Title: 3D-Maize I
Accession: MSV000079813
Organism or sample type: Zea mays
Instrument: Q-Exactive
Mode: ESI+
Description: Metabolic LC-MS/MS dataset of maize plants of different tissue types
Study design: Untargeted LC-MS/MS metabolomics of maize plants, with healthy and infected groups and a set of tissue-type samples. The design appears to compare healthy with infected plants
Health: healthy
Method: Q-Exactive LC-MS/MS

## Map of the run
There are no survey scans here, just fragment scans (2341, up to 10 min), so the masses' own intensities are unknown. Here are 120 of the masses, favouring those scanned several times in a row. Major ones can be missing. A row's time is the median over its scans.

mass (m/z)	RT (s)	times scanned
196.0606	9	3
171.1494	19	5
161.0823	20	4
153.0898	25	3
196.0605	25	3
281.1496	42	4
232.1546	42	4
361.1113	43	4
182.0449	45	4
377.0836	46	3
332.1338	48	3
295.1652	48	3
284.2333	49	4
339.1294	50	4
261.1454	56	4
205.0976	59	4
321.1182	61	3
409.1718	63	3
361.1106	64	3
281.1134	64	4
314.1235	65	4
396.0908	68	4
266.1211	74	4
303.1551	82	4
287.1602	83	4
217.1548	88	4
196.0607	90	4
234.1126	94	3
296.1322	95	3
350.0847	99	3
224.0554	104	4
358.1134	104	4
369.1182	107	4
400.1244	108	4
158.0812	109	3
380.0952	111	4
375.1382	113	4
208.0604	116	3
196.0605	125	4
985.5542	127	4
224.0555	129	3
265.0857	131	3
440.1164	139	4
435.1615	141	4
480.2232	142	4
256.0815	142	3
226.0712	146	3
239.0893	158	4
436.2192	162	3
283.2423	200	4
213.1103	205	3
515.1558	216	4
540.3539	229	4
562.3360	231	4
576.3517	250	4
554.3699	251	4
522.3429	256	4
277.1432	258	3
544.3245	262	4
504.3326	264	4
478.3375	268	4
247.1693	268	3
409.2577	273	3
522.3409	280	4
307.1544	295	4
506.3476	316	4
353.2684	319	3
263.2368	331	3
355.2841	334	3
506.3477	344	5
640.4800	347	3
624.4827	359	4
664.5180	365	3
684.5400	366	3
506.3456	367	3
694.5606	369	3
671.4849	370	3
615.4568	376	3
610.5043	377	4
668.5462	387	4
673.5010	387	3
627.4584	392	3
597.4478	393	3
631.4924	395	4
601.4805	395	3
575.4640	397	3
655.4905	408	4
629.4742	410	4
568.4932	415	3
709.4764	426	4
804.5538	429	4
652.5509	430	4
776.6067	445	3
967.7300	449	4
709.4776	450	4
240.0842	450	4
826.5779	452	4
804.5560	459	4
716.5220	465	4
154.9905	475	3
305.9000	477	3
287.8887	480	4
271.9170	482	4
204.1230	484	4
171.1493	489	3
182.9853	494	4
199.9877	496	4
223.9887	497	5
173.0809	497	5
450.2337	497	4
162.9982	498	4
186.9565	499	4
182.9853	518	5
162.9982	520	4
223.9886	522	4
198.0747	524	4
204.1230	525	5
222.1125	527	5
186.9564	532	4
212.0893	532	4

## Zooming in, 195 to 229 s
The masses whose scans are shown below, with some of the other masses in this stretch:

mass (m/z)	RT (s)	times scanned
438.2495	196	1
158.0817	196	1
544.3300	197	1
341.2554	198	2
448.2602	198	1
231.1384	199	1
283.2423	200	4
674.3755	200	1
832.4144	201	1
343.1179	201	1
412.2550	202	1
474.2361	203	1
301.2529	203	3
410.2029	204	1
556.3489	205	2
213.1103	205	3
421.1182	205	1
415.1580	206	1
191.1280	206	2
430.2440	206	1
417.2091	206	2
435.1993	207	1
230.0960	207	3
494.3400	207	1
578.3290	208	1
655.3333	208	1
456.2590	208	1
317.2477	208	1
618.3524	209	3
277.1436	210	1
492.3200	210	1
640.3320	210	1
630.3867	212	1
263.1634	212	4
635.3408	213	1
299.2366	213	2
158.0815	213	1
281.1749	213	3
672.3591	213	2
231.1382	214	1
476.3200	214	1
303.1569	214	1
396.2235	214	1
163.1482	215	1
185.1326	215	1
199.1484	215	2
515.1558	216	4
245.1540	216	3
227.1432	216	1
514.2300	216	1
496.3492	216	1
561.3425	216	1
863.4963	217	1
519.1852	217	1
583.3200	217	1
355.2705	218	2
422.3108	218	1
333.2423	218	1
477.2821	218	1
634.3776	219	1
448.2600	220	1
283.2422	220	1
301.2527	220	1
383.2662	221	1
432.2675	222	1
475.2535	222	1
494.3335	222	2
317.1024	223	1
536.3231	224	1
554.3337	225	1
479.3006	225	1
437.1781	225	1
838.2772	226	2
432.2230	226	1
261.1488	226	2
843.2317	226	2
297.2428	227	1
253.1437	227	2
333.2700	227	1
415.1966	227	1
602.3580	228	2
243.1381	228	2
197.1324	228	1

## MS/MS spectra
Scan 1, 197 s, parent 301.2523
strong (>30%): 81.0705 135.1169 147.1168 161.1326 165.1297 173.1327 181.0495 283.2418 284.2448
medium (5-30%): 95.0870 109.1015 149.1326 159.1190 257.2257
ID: Losses from the precursor: H2O to 283.2418. Low-mass fragments fit 173.1327 C13H17+, 161.1326 C12H17+, 149.1326 C11H17+, 147.1168 C11H15+, 135.1169 C10H15+, 109.1015 C8H13+, 81.0705 C6H9+.

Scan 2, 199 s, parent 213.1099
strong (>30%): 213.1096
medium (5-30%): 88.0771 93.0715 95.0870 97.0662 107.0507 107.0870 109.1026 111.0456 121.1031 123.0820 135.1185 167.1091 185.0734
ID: Tentative composition C9H18NaO4+. This ion alone may not settle the call.

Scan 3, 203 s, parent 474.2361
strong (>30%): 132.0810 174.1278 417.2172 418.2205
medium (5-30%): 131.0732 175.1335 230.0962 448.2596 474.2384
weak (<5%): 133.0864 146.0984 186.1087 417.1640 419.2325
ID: Low-mass fragments fit 174.1278 C12H16N+, 132.0810 C9H10N+.

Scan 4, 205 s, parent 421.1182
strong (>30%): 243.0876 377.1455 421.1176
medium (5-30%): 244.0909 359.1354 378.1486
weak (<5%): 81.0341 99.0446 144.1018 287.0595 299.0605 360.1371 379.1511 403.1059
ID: Candidate ion formulas, none certain: C18H21N4O6S+, score 0.37.

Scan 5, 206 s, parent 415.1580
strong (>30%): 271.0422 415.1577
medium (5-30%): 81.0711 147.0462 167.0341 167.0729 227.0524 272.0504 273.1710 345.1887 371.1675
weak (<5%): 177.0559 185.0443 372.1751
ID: C17H28NaO10+; most likely C17H28O10 as [M+Na]+. No structure assigned. (p = 0.89).
Fragment ions: 415.1577 C17H28NaO10+ (precursor); 371.1675 C16H28NaO8+; 273.1710 C14H25O5+; 271.0422 C9H12NaO8+; 227.0524 C8H12NaO6+; 185.0443 C8H9O5+; 177.0559 C10H9O3+; 167.0341 C8H7O4+
Chance of each structure for C17H28O10 [M+Na]+: 0.19 CCCCCCCC(=O)OC1OC(COC(=O)CC(=O)O)C(O)C(O)C1O (in silico); 0.81 something else

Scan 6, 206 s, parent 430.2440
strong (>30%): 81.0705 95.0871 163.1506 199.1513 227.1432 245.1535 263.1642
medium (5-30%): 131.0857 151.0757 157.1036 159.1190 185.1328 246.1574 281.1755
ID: Tentative composition C21H36NO8+. Some main peaks are unassigned, so the spectrum may be mixed.

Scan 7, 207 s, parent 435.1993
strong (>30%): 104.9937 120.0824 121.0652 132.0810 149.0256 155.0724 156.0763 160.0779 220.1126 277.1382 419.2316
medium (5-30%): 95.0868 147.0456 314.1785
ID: Low-mass fragments fit 132.0810 C9H10N+, 121.0652 C8H9O+.

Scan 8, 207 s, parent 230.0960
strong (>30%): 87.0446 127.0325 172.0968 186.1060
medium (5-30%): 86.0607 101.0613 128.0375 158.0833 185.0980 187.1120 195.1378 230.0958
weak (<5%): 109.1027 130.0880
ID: The ion is C9H16N3O2S+. (p = 0.99).
Fragment ions: 230.0958 C9H16N3O2S+ (precursor); 186.1060 C8H16N3S+; 127.0325 C5H7N2S+; 87.0446 C4H7O2+; 86.0607 C4H8NO+

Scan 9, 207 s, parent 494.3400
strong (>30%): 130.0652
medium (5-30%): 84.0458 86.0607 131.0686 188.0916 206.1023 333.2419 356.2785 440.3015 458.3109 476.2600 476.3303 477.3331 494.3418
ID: Losses from the precursor: H2O to 476.3303. Low-mass fragments fit 130.0652 C9H8N+, 86.0607 C4H8NO+. Often a marker: 130.0652 (indole methylene); isomers are possible.

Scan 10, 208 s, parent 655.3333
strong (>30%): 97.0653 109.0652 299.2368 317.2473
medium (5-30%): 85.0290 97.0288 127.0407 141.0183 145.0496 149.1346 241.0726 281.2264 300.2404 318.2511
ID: C33H51O13+; most likely C33H50O13 as [M+H]+. No structure assigned. (p = 0.98). Class: Steroids and steroid derivatives.
Fragment ions: 317.2473 C21H33O2+; 299.2368 C21H31O+; 281.2264 C21H29+; 145.0496 C6H9O4+; 141.0183 C6H5O4+; 109.0652 C7H9O+; 97.0653 C6H9O+; 97.0288 C5H5O2+; 85.0290 C4H5O2+

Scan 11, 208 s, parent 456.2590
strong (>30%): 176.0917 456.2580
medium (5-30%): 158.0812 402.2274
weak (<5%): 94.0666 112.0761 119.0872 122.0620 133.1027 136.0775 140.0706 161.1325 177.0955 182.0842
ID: Tentative composition C23H38NO8+. (p = 0.80).
Fragment ions: 456.2580 C23H38NO8+ (precursor); 402.2274 C23H32NO5+; 176.0917 C7H14NO4+; 161.1325 C12H17+; 158.0812 C7H12NO3+; 140.0706 C7H10NO2+; 112.0761 C6H10NO+

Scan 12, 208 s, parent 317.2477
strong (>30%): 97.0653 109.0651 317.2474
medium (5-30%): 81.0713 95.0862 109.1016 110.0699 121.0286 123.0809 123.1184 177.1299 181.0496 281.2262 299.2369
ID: The ion is C21H33O2+. (p = 1.00). Class: Steroids and steroid derivatives.
Fragment ions: 317.2474 C21H33O2+ (precursor); 299.2369 C21H31O+; 281.2262 C21H29+; 123.0809 C8H11O+; 121.0286 C7H5O2+; 109.1016 C8H13+; 109.0651 C7H9O+; 97.0653 C6H9O+; 95.0862 C7H11+

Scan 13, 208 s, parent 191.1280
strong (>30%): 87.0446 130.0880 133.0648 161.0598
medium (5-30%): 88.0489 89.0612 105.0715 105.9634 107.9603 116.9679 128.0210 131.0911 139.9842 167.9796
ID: C9H19O4+; most likely C9H18O4 as [M+H]+. No structure assigned. Some main peaks are unassigned, so the spectrum may be mixed.

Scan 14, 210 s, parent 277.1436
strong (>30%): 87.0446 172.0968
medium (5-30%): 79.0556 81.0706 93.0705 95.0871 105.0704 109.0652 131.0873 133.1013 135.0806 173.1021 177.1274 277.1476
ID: The ion is C16H21O4+. (p = 1.00).
Fragment ions: 177.1274 C12H17O+; 135.0806 C9H11O+; 133.1013 C10H13+; 109.0652 C7H9O+; 105.0704 C8H9+; 93.0705 C7H9+; 87.0446 C4H7O2+; 81.0706 C6H9+

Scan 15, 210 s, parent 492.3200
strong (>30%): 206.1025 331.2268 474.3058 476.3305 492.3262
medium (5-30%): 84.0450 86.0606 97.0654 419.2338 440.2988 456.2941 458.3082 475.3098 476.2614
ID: Low-mass fragments fit 97.0654 C6H9O+, 86.0606 C4H8NO+, 84.0450 C4H6NO+. Often a marker: 84.0450 (glutamate or glutamine fragment); isomers are possible.

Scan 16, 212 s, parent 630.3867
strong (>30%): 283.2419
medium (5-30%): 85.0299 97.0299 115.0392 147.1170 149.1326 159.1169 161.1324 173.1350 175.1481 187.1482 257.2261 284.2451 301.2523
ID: Low-mass fragments fit 161.1324 C12H17+, 159.1169 C12H15+, 149.1326 C11H17+, 147.1170 C11H15+, 115.0392 C5H7O3+.

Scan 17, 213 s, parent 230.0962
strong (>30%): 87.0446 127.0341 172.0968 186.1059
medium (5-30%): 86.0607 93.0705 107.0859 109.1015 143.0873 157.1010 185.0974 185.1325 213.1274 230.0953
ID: The ion is C9H16N3O2S+.

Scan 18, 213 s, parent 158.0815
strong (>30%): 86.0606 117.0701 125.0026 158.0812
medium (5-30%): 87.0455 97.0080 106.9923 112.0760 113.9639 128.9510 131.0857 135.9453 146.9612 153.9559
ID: Tentative composition C7H12NO3+. This ion alone may not settle the call. Some main peaks are unassigned, so the spectrum may be mixed.

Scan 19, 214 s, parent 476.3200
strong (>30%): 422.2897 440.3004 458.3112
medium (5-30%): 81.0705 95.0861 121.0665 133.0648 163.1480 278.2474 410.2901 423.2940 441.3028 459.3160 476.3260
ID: Losses from the precursor: H2O to 458.3112, 2 H2O to 440.3004, 3 H2O to 422.2897. Low-mass fragments fit 163.1480 C12H19+, 95.0861 C7H11+, 81.0705 C6H9+. Candidate ion formulas, none certain: C28H46NO3S+, score 0.38.

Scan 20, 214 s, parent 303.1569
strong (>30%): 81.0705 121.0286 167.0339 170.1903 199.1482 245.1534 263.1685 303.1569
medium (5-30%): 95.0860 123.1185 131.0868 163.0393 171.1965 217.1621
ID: Tentative composition C16H24NaO4+.

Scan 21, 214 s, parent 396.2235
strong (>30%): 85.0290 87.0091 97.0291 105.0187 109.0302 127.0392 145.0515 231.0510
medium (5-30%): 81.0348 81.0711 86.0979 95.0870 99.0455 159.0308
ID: Tentative composition C17H34NO9+. This ion alone may not settle the call. (p = 0.58).
Fragment ions: 127.0392 C6H7O3+; 105.0187 C3H5O4+; 97.0291 C5H5O2+; 85.0290 C4H5O2+

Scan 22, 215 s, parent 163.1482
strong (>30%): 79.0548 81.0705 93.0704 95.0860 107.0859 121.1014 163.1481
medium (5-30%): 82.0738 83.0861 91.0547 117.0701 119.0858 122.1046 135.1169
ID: The ion is C12H19+. (p = 1.00).
Fragment ions: 163.1481 C12H19+ (precursor); 135.1169 C10H15+; 119.0858 C9H11+; 107.0859 C8H11+; 95.0860 C7H11+; 93.0704 C7H9+; 91.0547 C7H7+; 83.0861 C6H11+; 81.0705 C6H9+; 79.0548 C6H7+

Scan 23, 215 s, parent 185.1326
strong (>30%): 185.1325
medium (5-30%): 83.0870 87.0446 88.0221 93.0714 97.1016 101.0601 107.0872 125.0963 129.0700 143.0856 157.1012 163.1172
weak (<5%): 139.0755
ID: Tentative composition C14H17+.

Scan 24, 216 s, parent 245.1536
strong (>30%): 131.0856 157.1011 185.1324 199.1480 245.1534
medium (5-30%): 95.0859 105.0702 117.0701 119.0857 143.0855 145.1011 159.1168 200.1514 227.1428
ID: The ion is C16H21O2+. Possibly formed in the source. (p = 1.00).
Fragment ions: 245.1534 C16H21O2+ (precursor); 227.1428 C16H19O+; 199.1480 C15H19+; 185.1324 C14H17+; 159.1168 C12H15+; 157.1011 C12H13+; 145.1011 C11H13+; 143.0855 C11H11+; 131.0856 C10H11+; 119.0857 C9H11+; 117.0701 C9H9+; 105.0702 C8H9+; 95.0859 C7H11+

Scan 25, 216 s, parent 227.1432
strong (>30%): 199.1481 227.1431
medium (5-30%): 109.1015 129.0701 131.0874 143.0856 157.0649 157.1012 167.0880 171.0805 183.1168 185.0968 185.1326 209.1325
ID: The ion is C16H19O+. Possibly formed in the source. (p = 1.00).
Fragment ions: 227.1431 C16H19O+ (precursor); 209.1325 C16H17+; 199.1481 C15H19+; 185.1326 C14H17+; 185.0968 C13H13O+; 183.1168 C14H15+; 171.0805 C12H11O+; 157.1012 C12H13+; 157.0649 C11H9O+; 143.0856 C11H11+; 129.0701 C10H9+; 109.1015 C8H13+

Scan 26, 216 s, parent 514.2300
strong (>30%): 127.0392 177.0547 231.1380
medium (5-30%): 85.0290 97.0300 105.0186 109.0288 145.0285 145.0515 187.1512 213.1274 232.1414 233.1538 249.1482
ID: C24H36NO11+; most likely C24H32O11 as [M+NH4]+. No structure assigned. (p = 0.81).
Fragment ions: 249.1482 C15H21O3+; 233.1538 C15H21O2+; 231.1380 C15H19O2+; 213.1274 C15H17O+; 177.0547 C10H9O3+; 145.0285 C9H5O2+; 127.0392 C6H7O3+; 109.0288 C6H5O2+; 105.0186 C3H5O4+; 85.0290 C4H5O2+

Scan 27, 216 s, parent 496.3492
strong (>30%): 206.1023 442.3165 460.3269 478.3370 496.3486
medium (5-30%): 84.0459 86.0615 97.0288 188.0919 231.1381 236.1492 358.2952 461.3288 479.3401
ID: C24H50NO9+; most likely C24H49NO9 as [M+H]+. No structure assigned. (p = 0.78).
Fragment ions: 496.3486 C24H50NO9+ (precursor); 478.3370 C24H48NO8+; 460.3269 C24H46NO7+; 442.3165 C24H44NO6+; 358.2952 C20H40NO4+; 236.1492 C10H22NO5+; 231.1381 C15H19O2+; 206.1023 C8H16NO5+; 188.0919 C8H14NO4+; 97.0288 C5H5O2+

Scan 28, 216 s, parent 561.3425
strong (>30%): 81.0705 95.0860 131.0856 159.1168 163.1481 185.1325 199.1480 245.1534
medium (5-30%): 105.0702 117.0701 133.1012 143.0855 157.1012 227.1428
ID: The ion is C32H49O8+. (p = 1.00).
Fragment ions: 245.1534 C16H21O2+; 227.1428 C16H19O+; 199.1480 C15H19+; 185.1325 C14H17+; 163.1481 C12H19+; 159.1168 C12H15+; 157.1012 C12H13+; 143.0855 C11H11+; 133.1012 C10H13+; 131.0856 C10H11+; 117.0701 C9H9+; 105.0702 C8H9+; 95.0860 C7H11+; 81.0705 C6H9+
Chance of each structure for C16H24O4 [2M+H]+: 0.25 CC1CCCC=CC2CC(O)CC2C(O)C=CC(=O)O1; 0.05 CC1CCCC=CC2CC(O)CC2(O)CC=CC(=O)O1; 0.04 6alpha-hydroxybrefeldin C, CC1CCCC=CC2CCC(O)C2C(O)C=CC(=O)O1; 0.04 4-epi-8alpha-hydroxy-15-epi-brefeldin C, CC1CCCC=CC2C(O)CCC2C(O)C=CC(=O)O1; 0.62 something else

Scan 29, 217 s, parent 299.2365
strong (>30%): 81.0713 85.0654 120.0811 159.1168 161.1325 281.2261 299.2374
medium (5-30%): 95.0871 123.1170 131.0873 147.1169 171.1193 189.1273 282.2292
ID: Losses from the precursor: H2O to 281.2261. Candidate ion formulas, none certain: C21H31O+, score 0.93. If C21H31O+: fragment formulas: 281.2261 C21H29+, 189.1273 C13H17O+, 161.1325 C12H17+, 159.1168 C12H15+, 147.1169 C11H15+, 85.0654 C5H9O+.

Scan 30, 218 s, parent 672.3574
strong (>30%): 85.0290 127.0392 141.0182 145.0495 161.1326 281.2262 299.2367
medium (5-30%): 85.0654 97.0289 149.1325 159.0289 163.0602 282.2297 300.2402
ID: C33H54NO13+; most likely C33H50O13 as [M+NH4]+. No structure assigned. (p = 0.90). Class: Steroids and steroid derivatives.
Fragment ions: 299.2367 C21H31O+; 281.2262 C21H29+; 163.0602 C6H11O5+; 161.1326 C12H17+; 159.0289 C6H7O5+; 149.1325 C11H17+; 145.0495 C6H9O4+; 141.0182 C6H5O4+; 127.0392 C6H7O3+; 97.0289 C5H5O2+; 85.0654 C5H9O+; 85.0290 C4H5O2+

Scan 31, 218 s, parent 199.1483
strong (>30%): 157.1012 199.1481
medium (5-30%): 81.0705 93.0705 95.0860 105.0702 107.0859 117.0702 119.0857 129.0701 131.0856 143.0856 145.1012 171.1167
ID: The ion is C15H19+. Possibly formed in the source. (p = 1.00).
Fragment ions: 199.1481 C15H19+ (precursor); 171.1167 C13H15+; 157.1012 C12H13+; 145.1012 C11H13+; 143.0856 C11H11+; 131.0856 C10H11+; 129.0701 C10H9+; 119.0857 C9H11+; 117.0702 C9H9+; 107.0859 C8H11+; 105.0702 C8H9+; 95.0860 C7H11+; 93.0705 C7H9+; 81.0705 C6H9+

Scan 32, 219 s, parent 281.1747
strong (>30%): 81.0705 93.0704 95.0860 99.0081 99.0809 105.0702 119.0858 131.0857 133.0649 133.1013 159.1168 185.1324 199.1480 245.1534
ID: Level 3: C16H24O4 | [M+H]+ | 12,15-dihydroxy-7-methyl-8-oxabicyclo[11.3.0]hexadeca-2,10-dien-9-one or isomer | CC1CCCC=CC2CC(O)CC2C(O)C=CC(=O)O1.
Fragment ions: 245.1534 C16H21O2+; 199.1480 C15H19+; 185.1324 C14H17+; 159.1168 C12H15+; 133.1013 C10H13+; 133.0649 C9H9O+; 131.0857 C10H11+; 119.0858 C9H11+; 105.0702 C8H9+; 99.0809 C6H11O+; 99.0081 C4H3O3+; 95.0860 C7H11+; 93.0704 C7H9+; 81.0705 C6H9+

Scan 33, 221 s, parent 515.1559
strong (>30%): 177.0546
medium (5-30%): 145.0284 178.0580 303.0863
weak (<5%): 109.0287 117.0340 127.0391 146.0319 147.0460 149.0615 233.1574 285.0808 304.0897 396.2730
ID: C26H27O11+; most likely C26H26O11 as [M+H]+. No structure assigned. (p = 0.71).
Fragment ions: 303.0863 C16H15O6+; 177.0546 C10H9O3+; 145.0284 C9H5O2+; 127.0391 C6H7O3+; 109.0287 C6H5O2+
Chance of each structure for C26H28O12 [M+H-H2O]+: 0.09 COc1cc(C=CC(=O)OC2C(O)C(O)C(O)C(OC(=O)C=Cc3ccc(O)c(OC)c3)C2O)ccc1O; 0.06 COc1cc(C=CC(=O)OC2C(O)C(O)C(OC(=O)C=Cc3ccc(O)c(OC)c3)C(O)C2O)ccc1O; 0.85 something else

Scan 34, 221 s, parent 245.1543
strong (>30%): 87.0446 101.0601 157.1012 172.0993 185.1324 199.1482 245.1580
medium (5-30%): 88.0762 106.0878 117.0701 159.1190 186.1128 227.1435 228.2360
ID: Comes out with scan 32, and the two masses fit one molecule, C16H24O4, as [M+H]+ there and [M+H-2H2O]+ here. Without that clue: Losses from the precursor: H2O to 227.1435, CH2O2 to 199.1482. Low-mass fragments fit 157.1012 C12H13+, 117.0701 C9H9+, 101.0601 C5H9O2+, 87.0446 C4H7O2+.

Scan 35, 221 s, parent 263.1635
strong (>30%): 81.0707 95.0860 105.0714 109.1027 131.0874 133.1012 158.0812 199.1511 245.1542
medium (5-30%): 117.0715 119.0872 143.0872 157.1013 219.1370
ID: Losses from the precursor: H2O to 245.1542. Low-mass fragments fit 157.1013 C12H13+, 133.1012 C10H13+, 95.0860 C7H11+, 81.0707 C6H9+.

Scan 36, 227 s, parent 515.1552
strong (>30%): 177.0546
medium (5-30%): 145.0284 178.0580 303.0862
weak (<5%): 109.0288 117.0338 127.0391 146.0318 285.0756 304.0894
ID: C26H27O11+; most likely C26H26O11 as [M+H]+. No structure assigned. (p = 0.71). Class: Cinnamic acids and derivatives.
Fragment ions: 303.0862 C16H15O6+; 177.0546 C10H9O3+; 145.0284 C9H5O2+
Chance of each structure for C26H28O12 [M+H-H2O]+: 0.09 COc1cc(C=CC(=O)OC2C(O)C(O)C(O)C(OC(=O)C=Cc3ccc(O)c(OC)c3)C2O)ccc1O; 0.06 COc1cc(C=CC(=O)OC2C(O)C(O)C(OC(=O)C=Cc3ccc(O)c(OC)c3)C(O)C2O)ccc1O; 0.85 something else

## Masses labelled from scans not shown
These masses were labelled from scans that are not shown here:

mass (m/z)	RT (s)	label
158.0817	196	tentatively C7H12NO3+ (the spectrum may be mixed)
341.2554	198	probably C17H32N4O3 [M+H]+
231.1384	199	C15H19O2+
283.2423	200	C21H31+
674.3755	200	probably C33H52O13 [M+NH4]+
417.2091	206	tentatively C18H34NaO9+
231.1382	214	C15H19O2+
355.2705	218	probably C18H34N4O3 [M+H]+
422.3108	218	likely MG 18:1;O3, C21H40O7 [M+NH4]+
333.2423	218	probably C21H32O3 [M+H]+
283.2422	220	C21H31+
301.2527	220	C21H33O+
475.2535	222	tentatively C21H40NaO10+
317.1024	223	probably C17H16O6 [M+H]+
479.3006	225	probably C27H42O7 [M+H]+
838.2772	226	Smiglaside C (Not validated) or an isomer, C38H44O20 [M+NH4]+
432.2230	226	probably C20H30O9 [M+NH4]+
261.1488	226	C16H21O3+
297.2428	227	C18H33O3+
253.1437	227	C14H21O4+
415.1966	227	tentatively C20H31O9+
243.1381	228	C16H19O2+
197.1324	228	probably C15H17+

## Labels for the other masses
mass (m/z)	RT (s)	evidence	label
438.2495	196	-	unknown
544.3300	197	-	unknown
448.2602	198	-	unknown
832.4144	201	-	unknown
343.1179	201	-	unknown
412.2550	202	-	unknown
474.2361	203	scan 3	unknown
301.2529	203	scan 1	unknown
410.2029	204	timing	probably [M+NH4]+ of the molecule that gives 415.1580 (C17H28O10)
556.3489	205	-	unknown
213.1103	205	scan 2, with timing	probably [M+Na]+ of the molecule that gives 191.1280 (C9H18O4)
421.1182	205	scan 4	unknown
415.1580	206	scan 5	probably C17H28O10 [M+Na]+
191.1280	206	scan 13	probably C9H18O4 [M+H]+ (the spectrum may be mixed)
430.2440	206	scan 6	tentatively C21H36NO8+ (the spectrum may be mixed)
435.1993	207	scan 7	unknown
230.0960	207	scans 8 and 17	C9H16N3O2S+
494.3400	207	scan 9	unknown
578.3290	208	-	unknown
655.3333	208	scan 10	probably C33H50O13 [M+H]+
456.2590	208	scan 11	tentatively C23H38NO8+
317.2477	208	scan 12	C21H33O2+
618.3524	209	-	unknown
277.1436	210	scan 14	C16H21O4+
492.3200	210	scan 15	unknown
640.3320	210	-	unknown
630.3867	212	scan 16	unknown
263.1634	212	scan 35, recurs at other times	unknown (perhaps background, or a peak's tail)
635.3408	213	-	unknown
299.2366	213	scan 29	unknown
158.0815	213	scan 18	tentatively C7H12NO3+ (the spectrum may be mixed)
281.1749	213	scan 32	tentatively 12,15-dihydroxy-7-methyl-8-oxabicyclo[11.3.0]hexadeca-2,10-dien-9-one or an isomer, C16H24O4 [M+H]+
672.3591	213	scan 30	probably C33H50O13 [M+NH4]+
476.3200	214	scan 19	unknown
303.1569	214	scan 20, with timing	probably [M+Na]+ of the molecule that gives 281.1749 (C16H24O4)
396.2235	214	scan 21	tentatively C17H34NO9+
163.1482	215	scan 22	C12H19+
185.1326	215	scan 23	tentatively C14H17+
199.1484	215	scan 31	C15H19+
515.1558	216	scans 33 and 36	probably C26H26O11 [M+H]+
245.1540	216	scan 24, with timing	probably [M+H-2H2O]+ of the molecule that gives 281.1749 (C16H24O4)
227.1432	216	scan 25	C16H19O+
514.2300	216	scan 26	probably C24H32O11 [M+NH4]+
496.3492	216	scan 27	probably C24H49NO9 [M+H]+
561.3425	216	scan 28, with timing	probably [2M+H]+ of the molecule that gives 281.1749 (C16H24O4)
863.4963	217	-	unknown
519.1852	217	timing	probably [M+Na]+ of the molecule that gives 514.2300 (C24H32O11)
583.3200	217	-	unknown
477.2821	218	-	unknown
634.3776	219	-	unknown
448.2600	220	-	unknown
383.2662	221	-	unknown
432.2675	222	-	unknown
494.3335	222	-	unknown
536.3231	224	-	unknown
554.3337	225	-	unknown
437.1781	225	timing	probably [M+Na]+ of the molecule that gives 432.2230 (C20H30O9)
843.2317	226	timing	probably [M+Na]+ of the molecule that gives 838.2772 (Smiglaside C (Not validated) or an isomer)
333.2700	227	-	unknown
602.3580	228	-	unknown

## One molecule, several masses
- At 206 s, 2 masses probably come from one molecule, C17H28O10: 415.1580 [M+Na]+ and 410.2029 [M+NH4]+.
- At 206 s, 2 masses probably come from one molecule, C9H18O4: 191.1280 [M+H]+ and 213.1103 [M+Na]+.
- At 213 s, 4 masses probably come from one molecule, tentatively 12,15-dihydroxy-7-methyl-8-oxabicyclo[11.3.0]hexadeca-2,10-dien-9-one or an isomer (C16H24O4): 281.1749 [M+H]+, 303.1569 [M+Na]+, 245.1540 [M+H-2H2O]+ and 561.3425 [2M+H]+.
- At 216 s, 2 masses probably come from one molecule, C24H32O11: 514.2300 [M+NH4]+ and 519.1852 [M+Na]+.
- At 226 s, 2 masses probably come from one molecule, Smiglaside C (Not validated) or an isomer (C38H44O20): 838.2772 [M+NH4]+ and 843.2317 [M+Na]+.
- At 226 s, 2 masses probably come from one molecule, C20H30O9: 432.2230 [M+NH4]+ and 437.1781 [M+Na]+.